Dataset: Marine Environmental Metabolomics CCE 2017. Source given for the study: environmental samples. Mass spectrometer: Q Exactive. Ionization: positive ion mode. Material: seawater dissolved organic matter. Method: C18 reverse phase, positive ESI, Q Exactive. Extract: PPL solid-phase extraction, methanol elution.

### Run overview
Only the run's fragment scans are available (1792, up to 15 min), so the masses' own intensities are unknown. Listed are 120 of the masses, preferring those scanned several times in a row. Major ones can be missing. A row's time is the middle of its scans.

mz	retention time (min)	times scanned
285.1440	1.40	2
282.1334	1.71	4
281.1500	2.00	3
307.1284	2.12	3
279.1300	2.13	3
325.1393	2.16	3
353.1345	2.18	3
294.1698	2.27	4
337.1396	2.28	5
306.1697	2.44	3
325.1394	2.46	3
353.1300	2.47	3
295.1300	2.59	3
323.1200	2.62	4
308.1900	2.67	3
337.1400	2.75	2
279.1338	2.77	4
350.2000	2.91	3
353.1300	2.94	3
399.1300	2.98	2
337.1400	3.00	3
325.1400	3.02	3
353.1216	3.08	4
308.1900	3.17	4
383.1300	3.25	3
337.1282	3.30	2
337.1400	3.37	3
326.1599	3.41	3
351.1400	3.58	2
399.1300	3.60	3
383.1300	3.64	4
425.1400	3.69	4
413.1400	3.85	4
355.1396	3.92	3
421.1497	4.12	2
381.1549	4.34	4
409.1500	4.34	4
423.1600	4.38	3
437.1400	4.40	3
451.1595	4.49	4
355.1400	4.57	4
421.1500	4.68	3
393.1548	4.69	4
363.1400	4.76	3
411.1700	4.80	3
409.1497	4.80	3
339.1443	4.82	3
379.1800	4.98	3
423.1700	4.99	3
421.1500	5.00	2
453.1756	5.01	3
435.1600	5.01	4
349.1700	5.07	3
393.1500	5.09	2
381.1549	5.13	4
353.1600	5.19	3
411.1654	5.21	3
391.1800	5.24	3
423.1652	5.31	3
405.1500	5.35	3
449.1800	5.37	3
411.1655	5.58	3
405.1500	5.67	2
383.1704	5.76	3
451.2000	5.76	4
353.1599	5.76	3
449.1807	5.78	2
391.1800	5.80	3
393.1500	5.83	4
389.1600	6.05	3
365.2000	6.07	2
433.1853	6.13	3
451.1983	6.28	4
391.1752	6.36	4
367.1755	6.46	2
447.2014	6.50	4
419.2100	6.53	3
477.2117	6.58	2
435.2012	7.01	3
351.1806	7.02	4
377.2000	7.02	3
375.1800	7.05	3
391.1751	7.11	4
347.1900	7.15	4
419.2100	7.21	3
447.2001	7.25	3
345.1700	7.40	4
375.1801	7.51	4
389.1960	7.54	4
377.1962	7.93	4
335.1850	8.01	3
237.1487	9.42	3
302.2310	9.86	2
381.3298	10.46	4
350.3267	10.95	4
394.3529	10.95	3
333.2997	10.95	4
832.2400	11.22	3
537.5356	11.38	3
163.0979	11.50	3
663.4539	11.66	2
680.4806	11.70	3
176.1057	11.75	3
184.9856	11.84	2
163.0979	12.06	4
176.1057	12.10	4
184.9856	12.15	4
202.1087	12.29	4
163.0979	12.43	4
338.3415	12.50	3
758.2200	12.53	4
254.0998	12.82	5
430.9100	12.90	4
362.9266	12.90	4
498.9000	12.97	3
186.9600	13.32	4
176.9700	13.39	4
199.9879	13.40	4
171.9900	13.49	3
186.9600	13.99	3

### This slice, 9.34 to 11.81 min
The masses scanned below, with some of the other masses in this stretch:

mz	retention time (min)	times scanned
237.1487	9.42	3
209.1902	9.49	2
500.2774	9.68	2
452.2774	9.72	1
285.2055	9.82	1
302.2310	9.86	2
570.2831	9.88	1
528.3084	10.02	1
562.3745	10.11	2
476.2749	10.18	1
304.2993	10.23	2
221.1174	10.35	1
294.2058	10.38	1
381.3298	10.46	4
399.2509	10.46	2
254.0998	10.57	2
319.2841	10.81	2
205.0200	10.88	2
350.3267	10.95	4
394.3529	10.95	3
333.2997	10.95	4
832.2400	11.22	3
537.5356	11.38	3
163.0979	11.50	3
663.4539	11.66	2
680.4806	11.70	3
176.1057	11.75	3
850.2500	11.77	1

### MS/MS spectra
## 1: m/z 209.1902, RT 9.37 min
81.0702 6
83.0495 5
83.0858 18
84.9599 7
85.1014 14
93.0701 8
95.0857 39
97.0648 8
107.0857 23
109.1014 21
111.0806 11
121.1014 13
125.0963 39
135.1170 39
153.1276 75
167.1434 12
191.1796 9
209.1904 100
Putatively 2,4,7,9-Tetramethyl-5-decyne-4,7-diol (C14H26O2, [M+H-H2O]+): C(C(C)C)C(C)(O)C#CC(C)(O)CC(C)C.
Peak formulas, by exact mass:
m/z 209.1904 precursor
m/z 191.1796 C14H23+ (H2O lost)
m/z 167.1434 C11H19O+ (C3H6 lost)
m/z 153.1276 C10H17O+ (C4H8 lost)
m/z 135.1170 C10H15+ (C4H10O lost)
m/z 125.0963 C8H13O+ (piece *C#CC(C)(O)CC(C)C)
m/z 121.1014 C9H13+ (C5H12O lost)
m/z 111.0806 C7H11O+ (C7H14 lost)
m/z 109.1014 C8H13+
m/z 107.0857 C8H11+
m/z 95.0857 C7H11+
m/z 85.1014 C6H13+
m/z 83.0858 C6H11+

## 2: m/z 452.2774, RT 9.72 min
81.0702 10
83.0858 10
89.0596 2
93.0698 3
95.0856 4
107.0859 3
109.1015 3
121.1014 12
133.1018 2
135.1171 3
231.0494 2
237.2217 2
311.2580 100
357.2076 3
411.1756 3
LPE 16:1, C21H42NO7P, [M+H]+; lysophosphatidylethanolamine by its class-specific fragments.
Peak formulas, by exact mass:
m/z 311.2580 C19H35O3+
m/z 121.1014 C9H13+
m/z 83.0858 C6H11+
m/z 81.0702 C6H9+

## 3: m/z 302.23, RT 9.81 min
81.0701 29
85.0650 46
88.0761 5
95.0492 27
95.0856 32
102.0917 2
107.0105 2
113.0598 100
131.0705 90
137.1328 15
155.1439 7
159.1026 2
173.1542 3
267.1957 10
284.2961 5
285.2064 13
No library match. Formula: undetermined. Fragments with one fitting formula: 95.0856 C7H11+, 95.0492 C6H7O+, 88.0761 C4H10NO+, 85.0650 C5H9O+, 81.0701 C6H9+.

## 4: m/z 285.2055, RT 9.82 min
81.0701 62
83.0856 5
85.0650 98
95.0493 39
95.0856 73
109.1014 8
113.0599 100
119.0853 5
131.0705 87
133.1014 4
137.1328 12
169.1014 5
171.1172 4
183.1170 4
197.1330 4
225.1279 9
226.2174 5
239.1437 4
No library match. Formula: undetermined. Fragments with one fitting formula: 137.1328 C10H17+, 131.0705 C6H11O3+, 113.0599 C6H9O2+, 109.1014 C8H13+, 95.0856 C7H11+, 95.0493 C6H7O+, 85.0650 C5H9O+, 81.0701 C6H9+.

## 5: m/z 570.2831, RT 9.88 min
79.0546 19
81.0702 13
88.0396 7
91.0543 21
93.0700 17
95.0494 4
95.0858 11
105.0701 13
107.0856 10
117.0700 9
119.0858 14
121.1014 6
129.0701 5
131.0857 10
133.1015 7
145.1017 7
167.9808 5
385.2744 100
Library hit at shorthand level: LPS 22:6 | C28H44NO9P | [M+H]+. The chain is known only by its carbons and double bonds.
Peak formulas, by exact mass:
m/z 385.2744 C25H37O3+
m/z 133.1015 C10H13+
m/z 131.0857 C10H11+
m/z 129.0701 C10H9+
m/z 121.1014 C9H13+
m/z 119.0858 C9H11+
m/z 117.0700 C9H9+
m/z 107.0856 C8H11+
m/z 105.0701 C8H9+
m/z 95.0858 C7H11+
m/z 93.0700 C7H9+
m/z 91.0543 C7H7+

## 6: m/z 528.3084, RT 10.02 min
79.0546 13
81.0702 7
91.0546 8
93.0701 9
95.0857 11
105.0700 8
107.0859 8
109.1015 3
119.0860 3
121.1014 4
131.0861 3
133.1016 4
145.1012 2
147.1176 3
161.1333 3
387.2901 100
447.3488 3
lysophosphatidylethanolamine; LPE 22:5; C27H46NO7P; [M+H]+.
Peak formulas, by exact mass:
m/z 387.2901 C25H39O3+
m/z 107.0859 C8H11+
m/z 105.0700 C8H9+
m/z 95.0857 C7H11+
m/z 93.0701 C7H9+
m/z 91.0546 C7H7+
m/z 81.0702 C6H9+
m/z 79.0546 C6H7+

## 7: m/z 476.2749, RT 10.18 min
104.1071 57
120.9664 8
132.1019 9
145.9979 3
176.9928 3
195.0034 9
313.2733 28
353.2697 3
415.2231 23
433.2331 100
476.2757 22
[M+Na]+ of C21H44NO7P. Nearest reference: LPE 16:0; the fit is partial.
Peak formulas, by exact mass:
m/z 476.2757 precursor
m/z 433.2331 C19H39NaO7P+ (C2H5N lost)
m/z 415.2231 C19H37NaO6P+ (C2H7NO lost)
m/z 313.2733 C19H37O3+
m/z 195.0034 C3H9NaO6P+
m/z 176.9928 C3H7NaO5P+
m/z 145.9979 C2H6NNaO3P+

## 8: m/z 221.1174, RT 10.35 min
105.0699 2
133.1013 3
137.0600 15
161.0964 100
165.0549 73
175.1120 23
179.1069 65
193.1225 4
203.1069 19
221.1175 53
C13H16O3, [M+H]+: COc1cccc(C(=O)OCC=C(C)C)c1 or an isomer (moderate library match).
Peak formulas, by exact mass:
m/z 221.1175 precursor
m/z 203.1069 C13H15O2+ (H2O lost)
m/z 193.1225 C12H17O2+ (CO lost)
m/z 179.1069 C11H15O2+ (C2H2O lost)
m/z 175.1120 C12H15O+ (CH2O2 lost)
m/z 165.0549 C9H9O3+ (C4H8 lost)
m/z 161.0964 C11H13O+ (C2H4O2 lost)
m/z 137.0600 C8H9O2+ (C5H8O lost)
m/z 133.1013 C10H13+ (C3H4O3 lost)
m/z 105.0699 C8H9+

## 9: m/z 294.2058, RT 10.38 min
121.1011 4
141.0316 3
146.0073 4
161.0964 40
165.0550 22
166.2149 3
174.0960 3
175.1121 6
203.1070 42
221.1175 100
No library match. Formula: undetermined.

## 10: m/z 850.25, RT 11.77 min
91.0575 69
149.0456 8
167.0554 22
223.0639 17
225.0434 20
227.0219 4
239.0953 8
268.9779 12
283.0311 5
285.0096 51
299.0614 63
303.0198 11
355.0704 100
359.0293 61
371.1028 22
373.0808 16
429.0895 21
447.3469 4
Reads as siloxane background ion.

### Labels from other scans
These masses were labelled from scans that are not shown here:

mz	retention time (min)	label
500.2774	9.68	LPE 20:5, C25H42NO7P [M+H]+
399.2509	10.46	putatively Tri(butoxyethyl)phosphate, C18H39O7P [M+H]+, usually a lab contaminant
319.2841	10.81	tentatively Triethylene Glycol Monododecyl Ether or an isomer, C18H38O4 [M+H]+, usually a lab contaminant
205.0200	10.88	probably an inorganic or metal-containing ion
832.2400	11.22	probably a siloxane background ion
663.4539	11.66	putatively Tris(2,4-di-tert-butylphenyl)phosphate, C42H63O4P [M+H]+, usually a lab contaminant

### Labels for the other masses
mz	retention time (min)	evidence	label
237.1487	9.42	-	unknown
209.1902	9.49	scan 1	putatively 2,4,7,9-Tetramethyl-5-decyne-4,7-diol, C14H26O2 [M+H-H2O]+, usually a lab contaminant
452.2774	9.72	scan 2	LPE 16:1, C21H42NO7P [M+H]+
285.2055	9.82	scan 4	unknown
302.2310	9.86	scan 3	unknown
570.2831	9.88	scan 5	putatively LPS 22:6, C28H44NO9P [M+H]+
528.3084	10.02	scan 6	LPE 22:5, C27H46NO7P [M+H]+
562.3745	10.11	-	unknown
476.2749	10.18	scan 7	tentatively LPE 16:0 or an isomer, C21H44NO7P [M+Na]+
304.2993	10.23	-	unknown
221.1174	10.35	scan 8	tentatively COc1cccc(C(=O)OCC=C(C)C)c1 or an isomer, C13H16O3 [M+H]+
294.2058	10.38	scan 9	unknown
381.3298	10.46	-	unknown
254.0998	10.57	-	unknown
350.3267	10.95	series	likely an ethoxylated polymer, one of a series 44.026 Da apart in neutral mass
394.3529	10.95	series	likely an ethoxylated polymer, one of a series 44.026 Da apart in neutral mass
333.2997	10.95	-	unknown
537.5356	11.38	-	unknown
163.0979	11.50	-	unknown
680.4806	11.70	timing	probably [M+NH4]+ of the molecule that gives 663.4539 (putatively Tris(2,4-di-tert-butylphenyl)phosphate), usually a lab contaminant
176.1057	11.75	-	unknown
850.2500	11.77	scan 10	probably a siloxane background ion

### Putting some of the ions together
- At 11.66 min, 2 masses probably come from one molecule, putatively Tris(2,4-di-tert-butylphenyl)phosphate (C42H63O4P), usually a lab contaminant: 663.4539 [M+H]+ and 680.4806 [M+NH4]+.